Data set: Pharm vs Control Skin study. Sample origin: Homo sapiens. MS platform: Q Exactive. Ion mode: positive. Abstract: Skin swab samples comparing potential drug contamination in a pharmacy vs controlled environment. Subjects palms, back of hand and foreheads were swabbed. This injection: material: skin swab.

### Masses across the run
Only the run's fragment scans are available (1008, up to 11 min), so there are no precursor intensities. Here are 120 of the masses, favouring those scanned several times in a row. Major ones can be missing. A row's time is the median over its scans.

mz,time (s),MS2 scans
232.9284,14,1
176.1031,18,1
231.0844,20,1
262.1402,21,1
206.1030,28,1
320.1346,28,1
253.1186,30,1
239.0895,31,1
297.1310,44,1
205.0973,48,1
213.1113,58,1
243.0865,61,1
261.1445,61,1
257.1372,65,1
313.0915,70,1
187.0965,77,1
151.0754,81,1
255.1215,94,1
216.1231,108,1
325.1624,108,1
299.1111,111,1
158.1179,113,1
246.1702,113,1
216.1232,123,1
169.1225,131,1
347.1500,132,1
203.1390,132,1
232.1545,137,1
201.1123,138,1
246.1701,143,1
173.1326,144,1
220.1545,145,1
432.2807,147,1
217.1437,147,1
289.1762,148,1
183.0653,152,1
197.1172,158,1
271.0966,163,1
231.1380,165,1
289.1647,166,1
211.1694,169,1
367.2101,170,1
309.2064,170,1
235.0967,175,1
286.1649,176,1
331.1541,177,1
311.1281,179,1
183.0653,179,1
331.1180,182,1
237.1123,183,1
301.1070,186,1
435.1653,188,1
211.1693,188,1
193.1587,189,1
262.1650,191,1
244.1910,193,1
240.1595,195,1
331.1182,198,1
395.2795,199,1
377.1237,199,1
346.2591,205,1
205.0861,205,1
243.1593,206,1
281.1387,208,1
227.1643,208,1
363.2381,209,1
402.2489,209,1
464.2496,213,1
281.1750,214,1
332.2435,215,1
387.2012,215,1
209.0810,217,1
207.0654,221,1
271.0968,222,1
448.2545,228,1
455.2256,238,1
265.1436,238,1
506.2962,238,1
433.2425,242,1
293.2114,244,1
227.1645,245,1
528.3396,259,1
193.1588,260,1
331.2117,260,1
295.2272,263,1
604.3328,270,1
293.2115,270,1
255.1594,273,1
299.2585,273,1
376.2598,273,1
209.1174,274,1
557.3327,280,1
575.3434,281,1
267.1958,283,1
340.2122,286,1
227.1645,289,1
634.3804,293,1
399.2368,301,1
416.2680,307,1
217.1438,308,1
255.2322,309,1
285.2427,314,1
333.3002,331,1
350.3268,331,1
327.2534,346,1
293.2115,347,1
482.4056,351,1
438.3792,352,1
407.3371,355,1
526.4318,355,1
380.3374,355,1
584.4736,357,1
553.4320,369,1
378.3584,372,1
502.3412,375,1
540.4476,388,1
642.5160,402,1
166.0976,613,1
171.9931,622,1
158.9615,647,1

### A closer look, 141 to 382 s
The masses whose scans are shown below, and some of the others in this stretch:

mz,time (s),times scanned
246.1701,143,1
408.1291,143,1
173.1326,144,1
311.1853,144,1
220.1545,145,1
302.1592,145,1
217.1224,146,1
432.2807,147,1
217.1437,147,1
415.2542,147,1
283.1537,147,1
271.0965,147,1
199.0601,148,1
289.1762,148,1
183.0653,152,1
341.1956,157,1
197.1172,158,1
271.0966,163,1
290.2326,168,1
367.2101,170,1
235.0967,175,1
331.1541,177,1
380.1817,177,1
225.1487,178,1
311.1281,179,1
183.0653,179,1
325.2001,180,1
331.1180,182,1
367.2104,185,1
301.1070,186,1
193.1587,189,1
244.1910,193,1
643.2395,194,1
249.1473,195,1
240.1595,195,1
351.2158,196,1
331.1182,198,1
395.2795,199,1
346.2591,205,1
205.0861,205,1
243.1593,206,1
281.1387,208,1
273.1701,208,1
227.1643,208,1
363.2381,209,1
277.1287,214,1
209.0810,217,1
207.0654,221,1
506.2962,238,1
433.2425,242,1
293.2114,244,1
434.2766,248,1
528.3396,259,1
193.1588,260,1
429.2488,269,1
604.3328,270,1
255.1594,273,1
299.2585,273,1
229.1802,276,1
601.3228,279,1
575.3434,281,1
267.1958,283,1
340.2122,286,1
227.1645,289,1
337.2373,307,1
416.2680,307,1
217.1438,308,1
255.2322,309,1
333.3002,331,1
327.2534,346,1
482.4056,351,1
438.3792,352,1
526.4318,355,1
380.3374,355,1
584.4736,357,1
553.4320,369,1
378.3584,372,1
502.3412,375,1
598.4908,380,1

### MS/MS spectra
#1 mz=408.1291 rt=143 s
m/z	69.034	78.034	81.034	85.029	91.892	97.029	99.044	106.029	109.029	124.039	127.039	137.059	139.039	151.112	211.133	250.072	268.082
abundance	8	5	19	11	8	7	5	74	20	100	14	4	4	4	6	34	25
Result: Ion C19H22NO9+, likely [M+H]+ of C19H21NO9; structure open. Confidence 0.98. Likely class: Organooxygen compounds.
Annotated peaks:
69.034 C4H5O+
78.034 C5H4N+
81.034 C5H5O+
85.029 C4H5O2+
97.029 C5H5O2+
99.044 C5H7O2+
106.029 C6H4NO+
109.029 C6H5O2+
124.039 C6H6NO2+
127.039 C6H7O3+
137.059 C8H9O2+
250.072 C12H12NO5+
268.082 C12H14NO6+
Structure candidates for C19H21NO9 [M+H]+, most likely first:
COc1cc(O)ccc1OC1OC(COC(=O)c2cccnc2)C(O)C(O)C1O (in silico): 10%
COc1cc(OC2OC(COC(=O)c3cccnc3)C(O)C(O)C2O)ccc1O (in silico): 4%
other: 86%

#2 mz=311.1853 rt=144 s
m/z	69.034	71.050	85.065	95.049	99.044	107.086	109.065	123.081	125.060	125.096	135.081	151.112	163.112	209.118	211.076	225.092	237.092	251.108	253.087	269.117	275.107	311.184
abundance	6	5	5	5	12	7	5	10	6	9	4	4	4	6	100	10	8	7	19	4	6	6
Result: Best ion formula, uncertain: C17H27O5+. This ion alone may not settle the call. Some main peaks are unassigned, so the spectrum may be mixed.

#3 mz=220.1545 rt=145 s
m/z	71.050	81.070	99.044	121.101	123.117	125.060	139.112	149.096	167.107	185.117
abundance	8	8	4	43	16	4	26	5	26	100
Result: Ion C10H22NO4+, likely [M+NH4]+ of C10H18O4; structure open. Confidence 0.98.
Annotated peaks:
71.050 C4H7O+
81.070 C6H9+
121.101 C9H13+
123.117 C9H15+
125.060 C7H9O2+
139.112 C9H15O+
149.096 C10H13O+
167.107 C10H15O2+
185.117 C10H17O3+

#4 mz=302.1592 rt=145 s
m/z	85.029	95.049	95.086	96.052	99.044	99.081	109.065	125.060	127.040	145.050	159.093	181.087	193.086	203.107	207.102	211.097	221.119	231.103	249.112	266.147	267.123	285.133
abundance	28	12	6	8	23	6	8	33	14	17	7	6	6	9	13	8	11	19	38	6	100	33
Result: Ion C14H24NO6+, likely [M+NH4]+ of C14H20O6; structure open. Confidence 0.94.
Annotated peaks:
85.029 C4H5O2+
95.049 C6H7O+
95.086 C7H11+
99.044 C5H7O2+
99.081 C6H11O+
109.065 C7H9O+
125.060 C7H9O2+
127.040 C6H7O3+
145.050 C6H9O4+
193.086 C11H13O3+
203.107 C13H15O2+
207.102 C12H15O3+
211.097 C11H15O4+
231.103 C14H15O3+
249.112 C14H17O4+
267.123 C14H19O5+
285.133 C14H21O6+

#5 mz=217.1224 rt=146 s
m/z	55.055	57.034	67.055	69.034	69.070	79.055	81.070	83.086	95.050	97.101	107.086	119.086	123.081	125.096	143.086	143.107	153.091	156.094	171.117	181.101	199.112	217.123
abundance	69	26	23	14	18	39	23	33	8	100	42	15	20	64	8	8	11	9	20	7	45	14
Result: The ion is C14H17O2+. Confidence 0.99.
Annotated peaks:
55.055 C4H7+
57.034 C3H5O+
67.055 C5H7+
69.034 C4H5O+
69.070 C5H9+
79.055 C6H7+
81.070 C6H9+
83.086 C6H11+
95.050 C6H7O+
97.101 C7H13+
107.086 C8H11+
119.086 C9H11+
125.096 C8H13O+
143.086 C11H11+
153.091 C9H13O2+
171.117 C13H15+
181.101 C14H13+
199.112 C14H15O+
217.123 C14H17O2+ precursor

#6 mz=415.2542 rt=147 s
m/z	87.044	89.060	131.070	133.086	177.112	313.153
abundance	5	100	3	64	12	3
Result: Nonaethylene glycol, OCCOCCOCCOCCOCCOCCOCCOCCOCCO; C18H38O10, [M+H]+. No standard was run. Confidence 0.92.
Annotated peaks:
87.044 C4H7O2+
89.060 C4H9O2+ (piece *CCOCCO)
133.086 C6H13O3+ (piece *CCOCCOCCO)
177.112 C8H17O4+ (piece *CCOCCOCCOCCO)
Structure candidates for C18H38O10 [M+H]+, most likely first:
Nonaethylene glycol, OCCOCCOCCOCCOCCOCCOCCOCCOCCO: 92%
other: 8%

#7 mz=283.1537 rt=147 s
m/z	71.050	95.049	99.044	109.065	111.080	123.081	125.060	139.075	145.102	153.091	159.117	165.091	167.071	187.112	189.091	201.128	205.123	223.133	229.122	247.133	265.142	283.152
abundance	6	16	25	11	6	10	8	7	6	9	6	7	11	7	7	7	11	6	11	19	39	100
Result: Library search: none. No formula scored well. Precursor loses H2O to 265.142, 2 H2O to 247.133, 3 H2O to 229.122, C2H4O2 to 223.133. Small ions: 167.071 C9H11O3+, 159.117 C12H15+, 145.102 C11H13+, 125.060 C7H9O2+, 111.080 C7H11O+, 109.065 C7H9O+, 99.044 C5H7O2+, 95.049 C6H7O+, 71.050 C4H7O+.

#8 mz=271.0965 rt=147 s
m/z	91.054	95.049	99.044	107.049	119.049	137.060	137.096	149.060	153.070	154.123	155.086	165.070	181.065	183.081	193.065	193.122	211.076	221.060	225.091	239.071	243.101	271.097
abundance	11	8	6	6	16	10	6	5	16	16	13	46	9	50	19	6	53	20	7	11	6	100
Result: [M+H]+ of C16H14O4; a weak lead is COc1cc(C=Cc2ccc(O)c(C=O)c2)ccc1O or something close to it. Confidence 0.50.
Annotated peaks:
91.054 C7H7+
95.049 C6H7O+
99.044 C5H7O2+
107.049 C7H7O+
119.049 C8H7O+
137.060 C8H9O2+
149.060 C9H9O2+
153.070 C12H9+
155.086 C12H11+
165.070 C13H9+
181.065 C13H9O+
183.081 C13H11O+
193.065 C14H9O+
211.076 C14H11O2+
221.060 C15H9O2+
225.091 C15H13O2+
239.071 C15H11O3+
243.101 C15H15O3+
271.097 C16H15O4+ precursor
Structure candidates for C16H14O4 [M+H]+, most likely first:
COc1cc(C=Cc2ccc(O)c(C=O)c2)ccc1O: 12%
COc1cc(C=Cc2ccc(O)cc2)cc(C=O)c1O (in silico): 5%
other: 83%

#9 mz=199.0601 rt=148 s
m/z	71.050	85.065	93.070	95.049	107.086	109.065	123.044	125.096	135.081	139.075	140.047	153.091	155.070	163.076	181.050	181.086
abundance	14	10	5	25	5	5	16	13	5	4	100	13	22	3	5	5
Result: Ion C9H11O5+, likely [M+H]+ of C9H10O5; structure open. Confidence 0.98.
Annotated peaks:
71.050 C4H7O+
85.065 C5H9O+
93.070 C7H9+
95.049 C6H7O+
109.065 C7H9O+
123.044 C7H7O2+
140.047 C7H8O3+•
155.070 C8H11O3+
181.050 C9H9O4+

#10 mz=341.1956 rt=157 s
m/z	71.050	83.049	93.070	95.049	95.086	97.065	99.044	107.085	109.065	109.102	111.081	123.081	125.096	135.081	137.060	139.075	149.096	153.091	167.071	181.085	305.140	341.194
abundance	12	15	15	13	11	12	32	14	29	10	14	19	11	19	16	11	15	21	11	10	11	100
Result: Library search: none. Tentative formulas, best first: C18H29O6+, score 0.78. If C18H29O6+: fragments: 181.085 C10H13O3+, 167.071 C9H11O3+, 153.091 C9H13O2+, 149.096 C10H13O+, 139.075 C8H11O2+, 137.060 C8H9O2+, 135.081 C9H11O+, 125.096 C8H13O+, 111.081 C7H11O+, 109.102 C8H13+, 109.065 C7H9O+, 107.085 C8H11+, 99.044 C5H7O2+, 97.065 C6H9O+, 95.086 C7H11+, 95.049 C6H7O+, 93.070 C7H9+, 83.049 C5H7O+, 71.050 C4H7O+.

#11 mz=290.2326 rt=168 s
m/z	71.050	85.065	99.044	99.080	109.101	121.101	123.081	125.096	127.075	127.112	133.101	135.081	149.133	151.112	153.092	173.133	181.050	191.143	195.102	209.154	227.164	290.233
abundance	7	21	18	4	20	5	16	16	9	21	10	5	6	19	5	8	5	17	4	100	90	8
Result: Best ion formula, uncertain: C15H32NO4+. Confidence 0.85.
Annotated peaks:
71.050 C4H7O+
85.065 C5H9O+
99.044 C5H7O2+
99.080 C6H11O+
109.101 C8H13+
121.101 C9H13+
125.096 C8H13O+
127.075 C7H11O2+
127.112 C8H15O+
133.101 C10H13+
135.081 C9H11O+
149.133 C11H17+
151.112 C10H15O+
153.092 C9H13O2+
173.133 C13H17+
191.143 C13H19O+
209.154 C13H21O2+
227.164 C13H23O3+
290.233 C15H32NO4+ precursor

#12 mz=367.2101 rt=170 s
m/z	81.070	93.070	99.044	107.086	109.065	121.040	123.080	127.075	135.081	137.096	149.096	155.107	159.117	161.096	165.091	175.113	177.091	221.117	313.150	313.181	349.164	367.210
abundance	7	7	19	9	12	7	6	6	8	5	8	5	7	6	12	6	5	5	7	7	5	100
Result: Best ion formula, uncertain: C18H32NaO6+. This scan alone may not settle the call. Confidence 0.67.
Annotated peaks:
81.070 C6H9+
93.070 C7H9+
99.044 C5H7O2+
107.086 C8H11+
109.065 C7H9O+
127.075 C7H11O2+
135.081 C9H11O+
137.096 C9H13O+
149.096 C10H13O+
155.107 C9H15O2+
159.117 C12H15+
161.096 C11H13O+
165.091 C10H13O2+
175.113 C12H15O+
177.091 C11H13O2+
367.210 C18H32NaO6+ precursor

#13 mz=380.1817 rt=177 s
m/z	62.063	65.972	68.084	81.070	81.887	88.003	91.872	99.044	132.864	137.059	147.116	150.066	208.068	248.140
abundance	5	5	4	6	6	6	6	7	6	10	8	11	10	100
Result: Best ion formula, uncertain: C18H26N3O6+. Confidence 0.85.
Annotated peaks:
81.070 C6H9+
88.003 C2H2NO3+
99.044 C5H7O2+
137.059 C8H9O2+
147.116 C11H15+
150.066 C7H8N3O+
248.140 C13H18N3O2+

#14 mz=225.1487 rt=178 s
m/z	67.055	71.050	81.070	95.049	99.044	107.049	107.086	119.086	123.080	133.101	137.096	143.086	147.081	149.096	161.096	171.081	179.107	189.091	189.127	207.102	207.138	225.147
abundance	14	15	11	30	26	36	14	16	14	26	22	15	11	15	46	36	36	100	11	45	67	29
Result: Ion C13H21O3+, likely [M+H]+ of C13H20O3; structure open. Confidence 0.75.
Annotated peaks:
67.055 C5H7+
71.050 C4H7O+
81.070 C6H9+
95.049 C6H7O+
99.044 C5H7O2+
107.049 C7H7O+
107.086 C8H11+
119.086 C9H11+
133.101 C10H13+
137.096 C9H13O+
143.086 C11H11+
147.081 C10H11O+
149.096 C10H13O+
161.096 C11H13O+
179.107 C11H15O2+
189.127 C13H17O+
207.138 C13H19O2+
225.147 C13H21O3+ precursor

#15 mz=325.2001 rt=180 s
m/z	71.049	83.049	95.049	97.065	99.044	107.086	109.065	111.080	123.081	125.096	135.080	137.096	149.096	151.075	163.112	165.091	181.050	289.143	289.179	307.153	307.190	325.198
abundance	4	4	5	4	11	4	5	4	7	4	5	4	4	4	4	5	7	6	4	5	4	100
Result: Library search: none. Tentative formulas, best first: C18H29O5+, score 0.79. If C18H29O5+: assigned ions: 307.190 C18H27O4+, 181.050 C9H9O4+, 165.091 C10H13O2+, 163.112 C11H15O+, 151.075 C9H11O2+, 149.096 C10H13O+, 137.096 C9H13O+, 135.080 C9H11O+, 125.096 C8H13O+, 111.080 C7H11O+, 109.065 C7H9O+, 107.086 C8H11+, 99.044 C5H7O2+, 97.065 C6H9O+, 95.049 C6H7O+, 83.049 C5H7O+, 71.049 C4H7O+. Precursor loses H2O to 307.190, 2 H2O to 289.179.

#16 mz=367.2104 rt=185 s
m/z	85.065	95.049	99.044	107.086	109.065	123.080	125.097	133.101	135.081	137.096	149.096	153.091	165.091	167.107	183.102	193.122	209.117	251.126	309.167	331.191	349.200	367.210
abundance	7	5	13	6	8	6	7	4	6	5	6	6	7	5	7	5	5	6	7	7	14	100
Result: Best ion formula, uncertain: C18H32NaO6+. Confidence 0.77.
Annotated peaks:
85.065 C5H9O+
95.049 C6H7O+
99.044 C5H7O2+
107.086 C8H11+
109.065 C7H9O+
125.097 C8H13O+
133.101 C10H13+
135.081 C9H11O+
137.096 C9H13O+
149.096 C10H13O+
153.091 C9H13O2+
165.091 C10H13O2+
167.107 C10H15O2+
183.102 C10H15O3+
193.122 C12H17O2+
209.117 C12H17O3+
251.126 C12H20NaO4+
309.167 C15H26NaO5+
367.210 C18H32NaO6+ precursor

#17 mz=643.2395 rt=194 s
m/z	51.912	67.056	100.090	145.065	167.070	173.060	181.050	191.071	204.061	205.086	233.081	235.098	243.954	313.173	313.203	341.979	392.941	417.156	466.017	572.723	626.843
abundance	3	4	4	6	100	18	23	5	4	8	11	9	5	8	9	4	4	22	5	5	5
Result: Ion C33H39O13+, likely [M+H]+ of C33H38O13; structure open. Confidence 0.89.
Annotated peaks:
145.065 C10H9O+
167.070 C9H11O3+
173.060 C11H9O2+
181.050 C9H9O4+
191.071 C11H11O3+
205.086 C12H13O3+
233.081 C13H13O4+
235.098 C13H15O4+
417.156 C22H25O8+

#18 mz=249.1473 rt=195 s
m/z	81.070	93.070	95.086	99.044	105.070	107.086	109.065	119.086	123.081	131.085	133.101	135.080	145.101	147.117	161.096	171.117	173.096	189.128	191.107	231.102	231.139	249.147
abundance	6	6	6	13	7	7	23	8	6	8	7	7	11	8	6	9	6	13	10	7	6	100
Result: Best ion formula, uncertain: C13H22NaO3+. This ion alone may not settle the call. Confidence 0.67.
Annotated peaks:
81.070 C6H9+
93.070 C7H9+
95.086 C7H11+
99.044 C5H7O2+
105.070 C8H9+
107.086 C8H11+
109.065 C7H9O+
119.086 C9H11+
131.085 C10H11+
133.101 C10H13+
135.080 C9H11O+
145.101 C11H13+
147.117 C11H15+
161.096 C11H13O+
171.117 C13H15+
189.128 C13H17O+
249.147 C13H22NaO3+ precursor

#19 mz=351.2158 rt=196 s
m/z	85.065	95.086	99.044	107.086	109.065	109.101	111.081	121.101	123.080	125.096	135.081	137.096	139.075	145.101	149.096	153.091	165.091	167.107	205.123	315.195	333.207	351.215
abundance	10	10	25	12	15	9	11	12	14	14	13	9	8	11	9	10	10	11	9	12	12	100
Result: Ion C20H31O5+, likely [M+H]+ of C20H30O5; structure open. Confidence 0.72.
Annotated peaks:
85.065 C5H9O+
95.086 C7H11+
99.044 C5H7O2+
107.086 C8H11+
109.065 C7H9O+
109.101 C8H13+
111.081 C7H11O+
121.101 C9H13+
125.096 C8H13O+
135.081 C9H11O+
137.096 C9H13O+
139.075 C8H11O2+
145.101 C11H13+
149.096 C10H13O+
153.091 C9H13O2+
165.091 C10H13O2+
167.107 C10H15O2+
205.123 C13H17O2+
315.195 C20H27O3+
333.207 C20H29O4+
351.215 C20H31O5+ precursor

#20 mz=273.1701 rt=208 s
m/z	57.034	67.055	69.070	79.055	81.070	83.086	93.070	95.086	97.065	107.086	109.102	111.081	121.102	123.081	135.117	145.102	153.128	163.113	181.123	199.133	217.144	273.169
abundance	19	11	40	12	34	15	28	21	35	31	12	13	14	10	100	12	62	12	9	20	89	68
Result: Ion C14H25O5+, likely [M+H]+ of C14H24O5; structure open. Confidence 0.86.
Annotated peaks:
57.034 C3H5O+
67.055 C5H7+
69.070 C5H9+
79.055 C6H7+
81.070 C6H9+
83.086 C6H11+
93.070 C7H9+
95.086 C7H11+
97.065 C6H9O+
107.086 C8H11+
109.102 C8H13+
111.081 C7H11O+
121.102 C9H13+
135.117 C10H15+
145.102 C11H13+
153.128 C10H17O+
163.113 C11H15O+
181.123 C11H17O2+
199.133 C11H19O3+
217.144 C11H21O4+
273.169 C14H25O5+ precursor

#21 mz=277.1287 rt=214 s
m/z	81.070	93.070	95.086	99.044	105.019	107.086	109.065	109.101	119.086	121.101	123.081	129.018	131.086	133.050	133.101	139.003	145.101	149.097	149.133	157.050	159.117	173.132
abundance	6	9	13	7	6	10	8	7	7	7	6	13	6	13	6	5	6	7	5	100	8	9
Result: [M+H]+ of C12H20O7; a weak lead is Triethyl citrate, CCOC(=O)CC(O)(CC(=O)OCC)C(=O)OCC or something close to it. Confidence 0.69.
Annotated peaks:
81.070 C6H9+
93.070 C7H9+
95.086 C7H11+
99.044 C5H7O2+
105.019 C3H5O4+
107.086 C8H11+
109.065 C7H9O+
109.101 C8H13+
119.086 C9H11+
121.101 C9H13+
129.018 C5H5O4+
131.086 C10H11+
133.050 C5H9O4+
133.101 C10H13+
145.101 C11H13+
149.097 C10H13O+
157.050 C7H9O4+
Structure candidates for C12H20O7 [M+H]+, most likely first:
Triethyl citrate, CCOC(=O)CC(O)(CC(=O)OCC)C(=O)OCC: 25%
other: 75%

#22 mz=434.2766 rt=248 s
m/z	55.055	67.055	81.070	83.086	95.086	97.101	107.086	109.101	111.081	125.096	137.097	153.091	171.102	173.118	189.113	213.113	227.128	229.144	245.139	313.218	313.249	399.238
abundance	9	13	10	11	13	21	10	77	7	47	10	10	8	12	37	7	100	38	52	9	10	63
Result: Best ion formula, uncertain: C21H40NO8+.
Annotated peaks:
55.055 C4H7+
67.055 C5H7+
81.070 C6H9+
83.086 C6H11+
95.086 C7H11+
97.101 C7H13+
107.086 C8H11+
109.101 C8H13+
111.081 C7H11O+
125.096 C8H13O+
137.097 C9H13O+
153.091 C9H13O2+
171.102 C9H15O3+
173.118 C9H17O3+
189.113 C9H17O4+
213.113 C11H17O4+
227.128 C12H19O4+
229.144 C12H21O4+
245.139 C12H21O5+
399.238 C21H35O7+

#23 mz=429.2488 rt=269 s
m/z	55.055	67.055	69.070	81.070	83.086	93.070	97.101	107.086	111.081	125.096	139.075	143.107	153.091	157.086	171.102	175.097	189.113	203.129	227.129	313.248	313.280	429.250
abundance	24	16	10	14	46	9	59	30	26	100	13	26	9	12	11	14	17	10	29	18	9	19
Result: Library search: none. Tentative formulas, best first: C22H37O8+, score 0.75. If C22H37O8+: fragments: 227.129 C12H19O4+, 203.129 C10H19O4+, 189.113 C9H17O4+, 175.097 C8H15O4+, 171.102 C9H15O3+, 157.086 C8H13O3+, 153.091 C9H13O2+, 143.107 C8H15O2+, 139.075 C8H11O2+, 125.096 C8H13O+, 111.081 C7H11O+, 107.086 C8H11+, 97.101 C7H13+, 93.070 C7H9+, 83.086 C6H11+, 81.070 C6H9+, 69.070 C5H9+, 67.055 C5H7+, 55.055 C4H7+.

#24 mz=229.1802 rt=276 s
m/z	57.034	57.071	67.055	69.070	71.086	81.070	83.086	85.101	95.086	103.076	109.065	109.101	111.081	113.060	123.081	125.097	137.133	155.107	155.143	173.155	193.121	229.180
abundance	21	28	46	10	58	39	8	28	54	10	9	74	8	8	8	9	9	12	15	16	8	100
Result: Tentatively the lipid MG 10:0 (C13H26O4, [M+H-H2O]+). Confidence 0.57.
Annotated peaks:
57.034 C3H5O+
57.071 C4H9+
67.055 C5H7+
69.070 C5H9+
71.086 C5H11+
81.070 C6H9+
83.086 C6H11+
85.101 C6H13+
95.086 C7H11+
103.076 C5H11O2+
109.065 C7H9O+
109.101 C8H13+
111.081 C7H11O+
113.060 C6H9O2+
125.097 C8H13O+
137.133 C10H17+
155.107 C9H15O2+
155.143 C10H19O+
173.155 C10H21O2+
229.180 C13H25O3+ precursor

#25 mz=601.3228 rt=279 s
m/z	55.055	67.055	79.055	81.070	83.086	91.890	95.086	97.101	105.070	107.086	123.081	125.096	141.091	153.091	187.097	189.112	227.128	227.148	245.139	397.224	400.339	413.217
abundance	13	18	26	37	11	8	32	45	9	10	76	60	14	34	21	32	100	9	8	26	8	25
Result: Ion C30H49O12+, likely [M+H]+ of C30H48O12; structure open. Confidence 0.90.
Annotated peaks:
55.055 C4H7+
67.055 C5H7+
79.055 C6H7+
81.070 C6H9+
83.086 C6H11+
95.086 C7H11+
97.101 C7H13+
105.070 C8H9+
107.086 C8H11+
125.096 C8H13O+
141.091 C8H13O2+
153.091 C9H13O2+
187.097 C9H15O4+
189.112 C9H17O4+
227.128 C12H19O4+
245.139 C12H21O5+
397.224 C21H33O7+
413.217 C21H33O8+

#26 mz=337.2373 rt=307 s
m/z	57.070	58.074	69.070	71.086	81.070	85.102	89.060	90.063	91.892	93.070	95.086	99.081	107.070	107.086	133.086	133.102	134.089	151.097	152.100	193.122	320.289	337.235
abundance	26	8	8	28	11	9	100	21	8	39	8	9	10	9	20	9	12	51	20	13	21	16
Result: Best ion formula, uncertain: C20H33O4+. The call may need more than this one scan. Confidence 0.53.
Annotated peaks:
57.070 C4H9+
69.070 C5H9+
71.086 C5H11+
81.070 C6H9+
85.102 C6H13+
93.070 C7H9+
95.086 C7H11+
99.081 C6H11O+
107.070 C4H11O3+
107.086 C8H11+
133.102 C10H13+
151.097 C6H15O4+
193.122 C12H17O2+
337.235 C20H33O4+ precursor

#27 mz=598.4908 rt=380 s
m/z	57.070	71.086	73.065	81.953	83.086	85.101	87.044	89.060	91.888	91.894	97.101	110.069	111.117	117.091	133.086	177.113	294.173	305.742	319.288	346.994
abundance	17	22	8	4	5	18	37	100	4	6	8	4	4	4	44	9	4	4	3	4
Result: [M+NH4]+ of C31H64O9; a weak lead is CCCCCCCCCCCCCCCOCCOCCOCCOCCOCCOCCOCCOCCO or something close to it. Confidence 0.62.
Annotated peaks:
57.070 C4H9+
71.086 C5H11+
73.065 C4H9O+
83.086 C6H11+
85.101 C6H13+
87.044 C4H7O2+
97.101 C7H13+
111.117 C8H15+

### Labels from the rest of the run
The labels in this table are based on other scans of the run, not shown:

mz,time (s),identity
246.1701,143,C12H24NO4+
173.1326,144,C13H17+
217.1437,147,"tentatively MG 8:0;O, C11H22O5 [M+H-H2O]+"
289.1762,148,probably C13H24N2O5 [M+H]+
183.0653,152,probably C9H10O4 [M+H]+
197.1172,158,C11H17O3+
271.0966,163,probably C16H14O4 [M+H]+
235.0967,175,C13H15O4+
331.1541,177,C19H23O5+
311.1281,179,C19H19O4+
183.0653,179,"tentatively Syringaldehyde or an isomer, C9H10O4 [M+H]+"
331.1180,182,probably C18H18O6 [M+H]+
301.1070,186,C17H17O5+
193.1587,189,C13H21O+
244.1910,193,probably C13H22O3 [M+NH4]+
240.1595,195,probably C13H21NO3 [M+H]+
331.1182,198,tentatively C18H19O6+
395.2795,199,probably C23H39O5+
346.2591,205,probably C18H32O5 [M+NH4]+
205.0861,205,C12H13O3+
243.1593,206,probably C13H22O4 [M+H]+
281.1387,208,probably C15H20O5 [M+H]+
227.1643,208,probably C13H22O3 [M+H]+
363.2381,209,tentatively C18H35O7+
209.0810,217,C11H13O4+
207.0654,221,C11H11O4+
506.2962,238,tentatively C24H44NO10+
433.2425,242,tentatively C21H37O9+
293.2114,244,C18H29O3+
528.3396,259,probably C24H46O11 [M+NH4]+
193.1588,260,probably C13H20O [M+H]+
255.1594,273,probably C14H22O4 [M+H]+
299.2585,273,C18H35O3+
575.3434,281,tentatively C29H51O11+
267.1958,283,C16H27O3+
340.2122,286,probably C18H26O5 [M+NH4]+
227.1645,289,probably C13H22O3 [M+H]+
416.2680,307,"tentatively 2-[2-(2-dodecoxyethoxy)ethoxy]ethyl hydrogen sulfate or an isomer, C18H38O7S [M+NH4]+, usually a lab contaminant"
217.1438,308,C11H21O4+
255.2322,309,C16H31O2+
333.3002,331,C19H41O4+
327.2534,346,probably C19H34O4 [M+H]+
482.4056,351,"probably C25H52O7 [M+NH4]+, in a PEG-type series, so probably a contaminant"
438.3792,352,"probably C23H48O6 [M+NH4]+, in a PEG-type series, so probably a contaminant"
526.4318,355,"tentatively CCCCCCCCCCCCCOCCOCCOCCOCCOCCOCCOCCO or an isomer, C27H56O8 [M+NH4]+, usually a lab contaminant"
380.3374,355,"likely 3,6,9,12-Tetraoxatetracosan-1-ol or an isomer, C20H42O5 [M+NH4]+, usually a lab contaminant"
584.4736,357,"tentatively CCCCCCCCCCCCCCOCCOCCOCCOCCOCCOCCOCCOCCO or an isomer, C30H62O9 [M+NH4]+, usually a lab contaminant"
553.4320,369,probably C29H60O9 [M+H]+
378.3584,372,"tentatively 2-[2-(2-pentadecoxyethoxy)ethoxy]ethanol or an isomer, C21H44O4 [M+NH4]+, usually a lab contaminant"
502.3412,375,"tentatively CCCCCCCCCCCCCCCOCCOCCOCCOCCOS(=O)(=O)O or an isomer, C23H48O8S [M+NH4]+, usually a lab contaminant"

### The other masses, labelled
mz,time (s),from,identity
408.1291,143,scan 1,probably C19H21NO9 [M+H]+
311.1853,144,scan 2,tentatively C17H27O5+ (the spectrum may be mixed)
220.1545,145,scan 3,probably C10H18O4 [M+NH4]+
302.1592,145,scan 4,probably C14H20O6 [M+NH4]+
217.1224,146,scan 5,C14H17O2+
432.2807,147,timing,"probably [M+NH4]+ of the molecule that gives 415.2542 (Nonaethylene glycol), usually a lab contaminant"
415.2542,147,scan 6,"Nonaethylene glycol, C18H38O10 [M+H]+, usually a lab contaminant"
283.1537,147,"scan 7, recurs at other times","not assigned (perhaps background, or a peak's tail)"
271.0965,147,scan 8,"tentatively COc1cc(C=Cc2ccc(O)c(C=O)c2)ccc1O or an isomer, C16H14O4 [M+H]+"
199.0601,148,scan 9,probably C9H10O5 [M+H]+
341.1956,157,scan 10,not assigned
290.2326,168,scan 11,tentatively C15H32NO4+
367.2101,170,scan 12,tentatively C18H32NaO6+
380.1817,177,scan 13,tentatively C18H26N3O6+
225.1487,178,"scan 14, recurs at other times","probably C13H20O3 [M+H]+ (perhaps background, or a peak's tail)"
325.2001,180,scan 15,not assigned
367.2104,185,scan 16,tentatively C18H32NaO6+
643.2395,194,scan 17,probably C33H38O13 [M+H]+
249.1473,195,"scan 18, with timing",probably [M+Na]+ of the molecule that gives 244.1910 (C13H22O3)
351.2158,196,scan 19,probably C20H30O5 [M+H]+
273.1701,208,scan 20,probably C14H24O5 [M+H]+
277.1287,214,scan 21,"tentatively Triethyl citrate or an isomer, C12H20O7 [M+H]+, usually a lab contaminant"
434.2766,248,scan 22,tentatively C21H40NO8+
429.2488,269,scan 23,not assigned
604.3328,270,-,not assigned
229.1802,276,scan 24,"tentatively MG 10:0, C13H26O4 [M+H-H2O]+"
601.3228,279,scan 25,probably C30H48O12 [M+H]+
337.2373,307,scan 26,tentatively C20H33O4+
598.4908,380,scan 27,"tentatively CCCCCCCCCCCCCCCOCCOCCOCCOCCOCCOCCOCCOCCO or an isomer, C31H64O9 [M+NH4]+, usually a lab contaminant"

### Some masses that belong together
- At 147 s, 2 masses probably come from one molecule, Nonaethylene glycol (C18H38O10), usually a lab contaminant: 415.2542 [M+H]+ and 432.2807 [M+NH4]+.
- At 193 s, 2 masses probably come from one molecule, C13H22O3: 244.1910 [M+NH4]+ and 249.1473 [M+Na]+.